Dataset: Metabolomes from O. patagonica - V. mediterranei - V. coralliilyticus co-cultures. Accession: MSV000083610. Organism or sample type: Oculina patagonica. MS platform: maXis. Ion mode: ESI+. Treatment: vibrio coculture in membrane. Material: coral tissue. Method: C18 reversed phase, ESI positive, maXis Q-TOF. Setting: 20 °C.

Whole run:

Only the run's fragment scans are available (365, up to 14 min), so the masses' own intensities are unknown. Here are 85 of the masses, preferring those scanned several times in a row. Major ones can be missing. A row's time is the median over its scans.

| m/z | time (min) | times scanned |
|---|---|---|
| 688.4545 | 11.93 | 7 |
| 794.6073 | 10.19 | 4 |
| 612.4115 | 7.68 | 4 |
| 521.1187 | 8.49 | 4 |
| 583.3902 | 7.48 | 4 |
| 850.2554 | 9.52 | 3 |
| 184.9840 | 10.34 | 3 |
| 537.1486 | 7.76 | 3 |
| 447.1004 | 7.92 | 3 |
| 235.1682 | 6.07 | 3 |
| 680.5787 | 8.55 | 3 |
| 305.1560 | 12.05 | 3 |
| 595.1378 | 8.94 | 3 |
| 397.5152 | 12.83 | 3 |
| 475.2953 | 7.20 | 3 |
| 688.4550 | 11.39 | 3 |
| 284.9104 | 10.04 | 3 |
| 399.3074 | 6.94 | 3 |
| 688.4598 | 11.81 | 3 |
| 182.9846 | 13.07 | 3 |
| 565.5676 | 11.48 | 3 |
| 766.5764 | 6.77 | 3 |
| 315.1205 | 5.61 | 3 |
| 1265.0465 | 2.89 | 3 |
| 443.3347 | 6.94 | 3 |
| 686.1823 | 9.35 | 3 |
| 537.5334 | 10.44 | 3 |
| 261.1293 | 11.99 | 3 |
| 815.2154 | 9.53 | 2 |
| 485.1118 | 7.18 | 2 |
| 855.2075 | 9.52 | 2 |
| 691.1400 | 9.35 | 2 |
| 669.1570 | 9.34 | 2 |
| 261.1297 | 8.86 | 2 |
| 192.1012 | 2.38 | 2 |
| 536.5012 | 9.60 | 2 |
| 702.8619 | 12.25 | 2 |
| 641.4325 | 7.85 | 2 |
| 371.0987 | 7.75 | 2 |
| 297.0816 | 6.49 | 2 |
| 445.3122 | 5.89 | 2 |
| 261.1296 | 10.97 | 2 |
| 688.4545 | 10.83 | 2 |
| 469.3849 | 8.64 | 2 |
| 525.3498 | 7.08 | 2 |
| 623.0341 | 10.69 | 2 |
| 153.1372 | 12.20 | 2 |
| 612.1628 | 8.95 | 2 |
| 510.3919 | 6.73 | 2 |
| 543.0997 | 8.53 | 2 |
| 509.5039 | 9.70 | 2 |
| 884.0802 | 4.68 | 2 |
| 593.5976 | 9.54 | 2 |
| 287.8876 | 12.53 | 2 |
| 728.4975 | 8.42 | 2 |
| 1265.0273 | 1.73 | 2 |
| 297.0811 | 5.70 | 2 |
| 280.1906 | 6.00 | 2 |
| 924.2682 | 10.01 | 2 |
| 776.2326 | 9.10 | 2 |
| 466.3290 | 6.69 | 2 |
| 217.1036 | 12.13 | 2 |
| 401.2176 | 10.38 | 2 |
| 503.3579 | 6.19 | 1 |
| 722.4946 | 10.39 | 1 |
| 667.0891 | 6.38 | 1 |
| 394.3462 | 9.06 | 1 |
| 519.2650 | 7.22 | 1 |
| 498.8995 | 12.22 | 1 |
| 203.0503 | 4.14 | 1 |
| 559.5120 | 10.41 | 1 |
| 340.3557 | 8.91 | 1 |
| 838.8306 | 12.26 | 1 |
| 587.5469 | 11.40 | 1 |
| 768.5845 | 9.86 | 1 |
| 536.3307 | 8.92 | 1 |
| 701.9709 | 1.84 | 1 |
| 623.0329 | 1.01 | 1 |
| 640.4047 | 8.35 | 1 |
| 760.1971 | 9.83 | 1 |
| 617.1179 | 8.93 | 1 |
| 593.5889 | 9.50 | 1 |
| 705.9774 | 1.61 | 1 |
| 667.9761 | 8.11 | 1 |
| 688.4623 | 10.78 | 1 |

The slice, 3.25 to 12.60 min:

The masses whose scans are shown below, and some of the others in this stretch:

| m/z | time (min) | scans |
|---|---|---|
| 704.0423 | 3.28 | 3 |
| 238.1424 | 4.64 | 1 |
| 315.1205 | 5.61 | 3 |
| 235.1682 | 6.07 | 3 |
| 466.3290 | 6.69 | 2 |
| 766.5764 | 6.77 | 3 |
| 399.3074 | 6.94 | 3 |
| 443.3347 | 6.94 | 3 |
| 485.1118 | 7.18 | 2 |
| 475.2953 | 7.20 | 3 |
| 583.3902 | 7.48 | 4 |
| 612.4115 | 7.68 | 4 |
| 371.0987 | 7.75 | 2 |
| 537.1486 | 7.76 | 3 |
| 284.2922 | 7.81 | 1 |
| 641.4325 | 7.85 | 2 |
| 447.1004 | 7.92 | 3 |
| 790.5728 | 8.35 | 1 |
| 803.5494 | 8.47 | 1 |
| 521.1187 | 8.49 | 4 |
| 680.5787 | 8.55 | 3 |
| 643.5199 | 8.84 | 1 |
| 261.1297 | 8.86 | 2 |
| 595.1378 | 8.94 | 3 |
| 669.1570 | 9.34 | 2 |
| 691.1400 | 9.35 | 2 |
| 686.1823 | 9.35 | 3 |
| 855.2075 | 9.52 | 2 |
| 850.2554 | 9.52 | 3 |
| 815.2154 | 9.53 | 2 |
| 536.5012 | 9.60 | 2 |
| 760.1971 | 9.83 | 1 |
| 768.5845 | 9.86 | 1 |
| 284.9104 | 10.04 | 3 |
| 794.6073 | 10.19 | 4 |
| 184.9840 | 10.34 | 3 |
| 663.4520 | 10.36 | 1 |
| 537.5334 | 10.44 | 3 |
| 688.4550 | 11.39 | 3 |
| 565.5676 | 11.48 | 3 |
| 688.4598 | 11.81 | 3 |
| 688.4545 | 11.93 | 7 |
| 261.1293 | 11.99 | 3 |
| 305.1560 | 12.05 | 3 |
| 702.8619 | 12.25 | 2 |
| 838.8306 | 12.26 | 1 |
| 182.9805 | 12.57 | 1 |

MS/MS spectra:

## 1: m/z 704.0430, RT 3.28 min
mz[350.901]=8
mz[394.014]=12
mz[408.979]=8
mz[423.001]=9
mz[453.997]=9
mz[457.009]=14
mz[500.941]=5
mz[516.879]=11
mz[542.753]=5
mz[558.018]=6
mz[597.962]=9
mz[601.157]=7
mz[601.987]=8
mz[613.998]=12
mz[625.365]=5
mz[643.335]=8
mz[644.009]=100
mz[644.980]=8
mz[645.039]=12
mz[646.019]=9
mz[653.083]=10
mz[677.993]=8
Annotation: Formula only (level 4): C19H21ClF3N3O20, [M+H]+.
Peak formulas, by exact mass: 646.019: C16H19ClF2N3O20+

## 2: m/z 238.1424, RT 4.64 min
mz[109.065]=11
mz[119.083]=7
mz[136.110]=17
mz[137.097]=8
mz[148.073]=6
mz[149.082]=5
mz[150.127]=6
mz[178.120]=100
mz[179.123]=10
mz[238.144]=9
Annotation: The ion is C13H20NO3+. A better scan would help confirm this. Much of the strong signal is not assigned to this ion.

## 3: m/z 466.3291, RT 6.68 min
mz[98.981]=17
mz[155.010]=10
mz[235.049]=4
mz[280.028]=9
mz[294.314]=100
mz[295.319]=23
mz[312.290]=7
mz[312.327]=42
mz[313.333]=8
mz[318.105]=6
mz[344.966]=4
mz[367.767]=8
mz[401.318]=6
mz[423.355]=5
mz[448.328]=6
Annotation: C23H49NO6P+; most likely C23H48NO6P as [M+H]+. No structure assigned. Confidence 0.95. Likely class: Glycerophospholipids.
Peak formulas, by exact mass: 312.327: C20H42NO+ | 312.290: C19H38NO2+ | 294.314: C20H40N+ | 155.010: C3H8O5P+
Possible structures for C23H48NO6P [M+H]+ (probability): CCCCCCCCC=CCCCCCCCCNCCOP(=O)(O)OCC(O)CO (in silico): 9% | something else: 91%

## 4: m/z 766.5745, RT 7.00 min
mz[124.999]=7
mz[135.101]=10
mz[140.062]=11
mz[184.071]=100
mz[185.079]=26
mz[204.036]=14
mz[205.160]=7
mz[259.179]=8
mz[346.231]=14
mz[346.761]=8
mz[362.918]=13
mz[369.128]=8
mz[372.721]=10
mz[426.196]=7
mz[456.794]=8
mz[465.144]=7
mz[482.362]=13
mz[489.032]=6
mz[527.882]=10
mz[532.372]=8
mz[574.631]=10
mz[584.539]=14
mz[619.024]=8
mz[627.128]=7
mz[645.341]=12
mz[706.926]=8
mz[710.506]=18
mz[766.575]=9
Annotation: ether phosphatidylcholine; PC O-36:5; C44H80NO7P; [M+H]+. Sum composition; the individual chains are not resolved.
Peak formulas, by exact mass: 766.575: C44H81NO7P+ (precursor) | 584.539: C39H70NO2+ | 482.362: C24H53NO6P+ | 205.160: C14H21O+ | 135.101: C6H15O3+ | 124.999: C2H6O4P+

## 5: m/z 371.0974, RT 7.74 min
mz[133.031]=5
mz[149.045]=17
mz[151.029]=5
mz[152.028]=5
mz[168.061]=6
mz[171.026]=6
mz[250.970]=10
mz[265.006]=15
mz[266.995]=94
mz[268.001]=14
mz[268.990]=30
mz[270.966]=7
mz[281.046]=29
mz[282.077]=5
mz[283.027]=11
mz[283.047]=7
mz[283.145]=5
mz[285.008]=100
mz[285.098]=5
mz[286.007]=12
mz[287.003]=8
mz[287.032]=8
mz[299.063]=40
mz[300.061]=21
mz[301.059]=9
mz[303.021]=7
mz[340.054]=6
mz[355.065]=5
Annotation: Likely siloxane background ion. A better scan would help confirm this. Confidence 0.93.

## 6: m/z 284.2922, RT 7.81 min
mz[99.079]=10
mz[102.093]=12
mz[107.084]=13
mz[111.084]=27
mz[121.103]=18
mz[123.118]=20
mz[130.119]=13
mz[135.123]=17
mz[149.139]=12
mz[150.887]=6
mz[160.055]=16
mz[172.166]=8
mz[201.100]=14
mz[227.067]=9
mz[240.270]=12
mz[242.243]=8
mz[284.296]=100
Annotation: The ion is C18H38NO+. A better scan would help confirm this.

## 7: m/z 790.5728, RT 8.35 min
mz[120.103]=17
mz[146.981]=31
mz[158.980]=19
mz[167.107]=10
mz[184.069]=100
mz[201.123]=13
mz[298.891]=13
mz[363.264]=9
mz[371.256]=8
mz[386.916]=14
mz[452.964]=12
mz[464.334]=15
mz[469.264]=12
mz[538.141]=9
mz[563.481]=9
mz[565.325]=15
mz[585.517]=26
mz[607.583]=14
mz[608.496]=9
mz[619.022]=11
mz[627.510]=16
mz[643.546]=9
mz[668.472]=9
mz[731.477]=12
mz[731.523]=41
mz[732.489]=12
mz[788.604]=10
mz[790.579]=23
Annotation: Best ion formula, uncertain: C46H81NO7P+. A better scan would help confirm this.

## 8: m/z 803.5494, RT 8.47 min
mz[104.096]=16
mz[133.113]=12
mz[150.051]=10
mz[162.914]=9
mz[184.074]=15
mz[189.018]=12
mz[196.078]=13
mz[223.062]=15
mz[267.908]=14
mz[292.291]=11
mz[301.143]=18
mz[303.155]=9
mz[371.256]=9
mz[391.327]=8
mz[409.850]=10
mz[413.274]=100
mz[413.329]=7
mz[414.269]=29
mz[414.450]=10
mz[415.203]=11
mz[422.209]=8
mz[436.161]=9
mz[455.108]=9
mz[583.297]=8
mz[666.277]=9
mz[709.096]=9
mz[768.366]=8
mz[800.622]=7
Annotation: Best ion formula, uncertain: C48H76NaO8+. A better scan would help confirm this. Much of the strong signal is not assigned to this ion.

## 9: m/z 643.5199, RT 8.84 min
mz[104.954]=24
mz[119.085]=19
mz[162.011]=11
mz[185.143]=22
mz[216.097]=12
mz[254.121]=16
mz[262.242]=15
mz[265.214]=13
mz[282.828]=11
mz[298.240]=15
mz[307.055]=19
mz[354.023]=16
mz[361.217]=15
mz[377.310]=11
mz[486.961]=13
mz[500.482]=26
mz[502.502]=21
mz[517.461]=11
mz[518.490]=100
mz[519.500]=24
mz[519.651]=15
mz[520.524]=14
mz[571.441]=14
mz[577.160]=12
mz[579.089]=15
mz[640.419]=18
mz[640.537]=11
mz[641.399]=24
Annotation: The ion is C36H72N2O5P+. A better scan would help confirm this.

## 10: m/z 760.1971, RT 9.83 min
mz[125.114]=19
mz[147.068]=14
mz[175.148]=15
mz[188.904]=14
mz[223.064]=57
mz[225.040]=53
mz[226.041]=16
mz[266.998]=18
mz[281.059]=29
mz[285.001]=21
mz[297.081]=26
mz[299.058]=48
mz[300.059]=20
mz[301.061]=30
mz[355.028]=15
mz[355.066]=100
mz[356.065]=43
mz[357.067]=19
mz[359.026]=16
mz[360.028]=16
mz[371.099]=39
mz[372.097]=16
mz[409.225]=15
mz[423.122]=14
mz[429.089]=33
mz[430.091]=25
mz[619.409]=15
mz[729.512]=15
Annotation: Likely siloxane background ion. A better scan would help confirm this. Confidence 0.93.

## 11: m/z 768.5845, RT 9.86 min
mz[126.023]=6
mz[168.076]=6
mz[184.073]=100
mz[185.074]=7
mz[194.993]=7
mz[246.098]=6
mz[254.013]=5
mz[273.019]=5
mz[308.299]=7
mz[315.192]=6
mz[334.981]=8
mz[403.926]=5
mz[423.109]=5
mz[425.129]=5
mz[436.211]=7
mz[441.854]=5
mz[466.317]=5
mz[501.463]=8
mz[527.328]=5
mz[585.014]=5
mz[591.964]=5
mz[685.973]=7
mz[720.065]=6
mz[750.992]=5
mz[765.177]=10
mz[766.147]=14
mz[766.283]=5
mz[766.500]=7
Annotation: Tentatively the lipid PC O-36:4 (C44H82NO7P, [M+H]+). Confidence 0.59.
Peak formulas, by exact mass: 315.192: C13H32O6P+ | 184.073: C5H15NO4P+

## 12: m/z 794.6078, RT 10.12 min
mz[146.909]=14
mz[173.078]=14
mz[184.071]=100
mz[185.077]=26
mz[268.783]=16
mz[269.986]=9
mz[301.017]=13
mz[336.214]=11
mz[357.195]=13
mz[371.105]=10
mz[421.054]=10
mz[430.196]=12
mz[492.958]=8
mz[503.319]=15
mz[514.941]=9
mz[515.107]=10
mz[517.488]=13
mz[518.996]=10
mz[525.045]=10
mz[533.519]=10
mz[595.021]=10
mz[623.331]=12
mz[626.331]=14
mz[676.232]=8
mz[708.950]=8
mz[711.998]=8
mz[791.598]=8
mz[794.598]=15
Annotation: Level 3: PC O-38:5 | C46H84NO7P | [M+H]+. Only the total of carbons and double bonds is known.

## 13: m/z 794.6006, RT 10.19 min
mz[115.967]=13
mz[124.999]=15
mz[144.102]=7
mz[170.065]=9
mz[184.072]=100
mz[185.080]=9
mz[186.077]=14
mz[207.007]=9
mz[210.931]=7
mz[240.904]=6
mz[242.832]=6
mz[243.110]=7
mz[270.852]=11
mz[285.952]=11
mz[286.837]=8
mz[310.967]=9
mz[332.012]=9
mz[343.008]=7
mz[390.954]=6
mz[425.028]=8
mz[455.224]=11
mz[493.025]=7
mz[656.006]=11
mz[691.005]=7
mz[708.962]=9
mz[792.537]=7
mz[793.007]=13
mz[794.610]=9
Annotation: ether phosphatidylcholine; PC O-38:5; C46H84NO7P; [M+H]+.
Peak formulas, by exact mass: 794.610: C46H85NO7P+ (precursor) | 185.080: C9H13O4+ | 184.072: C5H15NO4P+ | 144.102: C7H14NO2+ | 124.999: C2H6O4P+

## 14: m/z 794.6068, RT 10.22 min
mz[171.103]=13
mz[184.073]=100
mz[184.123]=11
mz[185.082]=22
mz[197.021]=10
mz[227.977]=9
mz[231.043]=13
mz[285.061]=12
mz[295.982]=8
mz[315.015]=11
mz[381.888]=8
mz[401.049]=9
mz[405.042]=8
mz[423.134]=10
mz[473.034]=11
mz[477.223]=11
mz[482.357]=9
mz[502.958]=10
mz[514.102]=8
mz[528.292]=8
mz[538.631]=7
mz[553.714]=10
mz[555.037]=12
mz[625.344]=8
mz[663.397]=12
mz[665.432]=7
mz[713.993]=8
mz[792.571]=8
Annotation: [M+H]+ of PC O-38:5, C46H84NO7P (rule-based lipid annotation).
Peak formulas, by exact mass: 197.021: C5H10O6P+ | 185.082: C9H13O4+ | 184.073: C5H15NO4P+ | 171.103: C9H15O3+

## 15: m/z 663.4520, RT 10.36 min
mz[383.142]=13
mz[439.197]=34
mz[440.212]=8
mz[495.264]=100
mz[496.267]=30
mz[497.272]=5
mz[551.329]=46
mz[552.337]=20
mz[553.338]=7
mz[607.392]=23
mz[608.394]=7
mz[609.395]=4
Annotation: Putatively Tris(2,4-di-tert-butylphenyl)phosphate (C42H63O4P, [M+H]+): CC(C)(C)c1ccc(OP(=O)(Oc2ccc(C(C)(C)C)cc2C(C)(C)C)Oc2ccc(C(C)(C)C)cc2C(C)(C)C)c(C(C)(C)C)c1.
Peak formulas, by exact mass: 607.392: C38H56O4P+ | 551.329: C34H48O4P+ | 495.264: C30H40O4P+ | 383.142: C22H24O4P+

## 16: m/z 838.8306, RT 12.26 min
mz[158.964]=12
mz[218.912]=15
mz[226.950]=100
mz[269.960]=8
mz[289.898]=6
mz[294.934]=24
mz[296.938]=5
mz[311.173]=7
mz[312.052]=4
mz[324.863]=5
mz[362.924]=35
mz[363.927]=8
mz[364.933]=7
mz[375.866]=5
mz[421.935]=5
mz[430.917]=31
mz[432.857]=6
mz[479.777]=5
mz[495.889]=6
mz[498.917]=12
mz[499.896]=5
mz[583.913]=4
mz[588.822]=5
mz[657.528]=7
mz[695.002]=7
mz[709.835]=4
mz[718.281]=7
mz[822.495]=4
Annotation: Probably not a sample metabolite as such: salt cluster ion, C9H8O17F12P2Na7+. A better scan would help confirm this. Confidence 0.74.

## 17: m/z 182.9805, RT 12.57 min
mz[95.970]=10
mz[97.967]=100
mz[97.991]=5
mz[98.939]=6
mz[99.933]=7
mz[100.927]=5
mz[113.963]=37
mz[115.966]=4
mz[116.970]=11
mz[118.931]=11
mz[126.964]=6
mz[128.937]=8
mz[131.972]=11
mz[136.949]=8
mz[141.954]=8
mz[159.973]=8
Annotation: Likely inorganic or metal-containing ion. Confidence 0.80.

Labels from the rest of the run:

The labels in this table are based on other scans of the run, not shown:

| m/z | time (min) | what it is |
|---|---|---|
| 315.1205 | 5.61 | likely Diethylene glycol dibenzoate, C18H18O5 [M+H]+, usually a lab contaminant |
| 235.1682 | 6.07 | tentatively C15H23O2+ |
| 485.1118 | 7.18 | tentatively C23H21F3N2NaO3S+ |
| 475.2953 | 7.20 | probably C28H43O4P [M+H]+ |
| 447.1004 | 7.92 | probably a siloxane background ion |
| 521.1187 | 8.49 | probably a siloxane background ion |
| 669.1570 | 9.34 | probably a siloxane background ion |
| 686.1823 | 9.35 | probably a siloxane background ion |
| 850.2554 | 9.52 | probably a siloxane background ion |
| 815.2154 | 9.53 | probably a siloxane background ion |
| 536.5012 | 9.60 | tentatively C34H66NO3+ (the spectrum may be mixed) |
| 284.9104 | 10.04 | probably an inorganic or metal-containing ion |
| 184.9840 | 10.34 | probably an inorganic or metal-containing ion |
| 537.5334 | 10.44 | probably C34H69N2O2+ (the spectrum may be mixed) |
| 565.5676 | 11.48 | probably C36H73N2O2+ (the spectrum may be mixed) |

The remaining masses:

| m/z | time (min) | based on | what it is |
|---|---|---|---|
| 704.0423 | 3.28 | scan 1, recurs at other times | probably C19H21ClF3N3O20 [M+H]+ (perhaps background, or a peak's tail) |
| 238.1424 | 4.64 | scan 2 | probably C13H20NO3+ (the spectrum may be mixed) |
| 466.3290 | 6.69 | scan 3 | probably C23H48NO6P [M+H]+ |
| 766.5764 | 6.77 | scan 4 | PC O-36:5, C44H80NO7P [M+H]+ |
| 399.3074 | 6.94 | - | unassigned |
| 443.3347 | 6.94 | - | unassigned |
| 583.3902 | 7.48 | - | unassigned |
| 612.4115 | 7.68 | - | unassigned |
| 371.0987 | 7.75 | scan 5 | probably a siloxane background ion |
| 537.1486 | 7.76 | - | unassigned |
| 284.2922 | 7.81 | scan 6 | probably C18H38NO+ |
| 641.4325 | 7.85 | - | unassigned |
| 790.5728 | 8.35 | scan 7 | tentatively C46H81NO7P+ |
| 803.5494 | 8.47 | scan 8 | tentatively C48H76NaO8+ (the spectrum may be mixed) |
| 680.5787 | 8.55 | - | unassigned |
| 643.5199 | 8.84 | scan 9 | probably C36H72N2O5P+ |
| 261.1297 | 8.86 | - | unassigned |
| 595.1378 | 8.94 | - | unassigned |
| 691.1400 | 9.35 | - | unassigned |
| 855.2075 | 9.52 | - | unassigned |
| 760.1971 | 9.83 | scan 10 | probably a siloxane background ion |
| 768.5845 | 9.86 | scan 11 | tentatively PC O-36:4, C44H82NO7P [M+H]+ |
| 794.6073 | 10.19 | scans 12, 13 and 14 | PC O-38:5, C46H84NO7P [M+H]+ |
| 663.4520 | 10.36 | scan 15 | putatively Tris(2,4-di-tert-butylphenyl)phosphate, C42H63O4P [M+H]+, usually a lab contaminant |
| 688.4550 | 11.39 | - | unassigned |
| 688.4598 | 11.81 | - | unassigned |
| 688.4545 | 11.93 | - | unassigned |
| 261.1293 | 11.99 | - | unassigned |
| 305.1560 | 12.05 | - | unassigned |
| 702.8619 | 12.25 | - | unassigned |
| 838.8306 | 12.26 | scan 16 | probably a salt cluster ion |
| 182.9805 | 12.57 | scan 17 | probably an inorganic or metal-containing ion |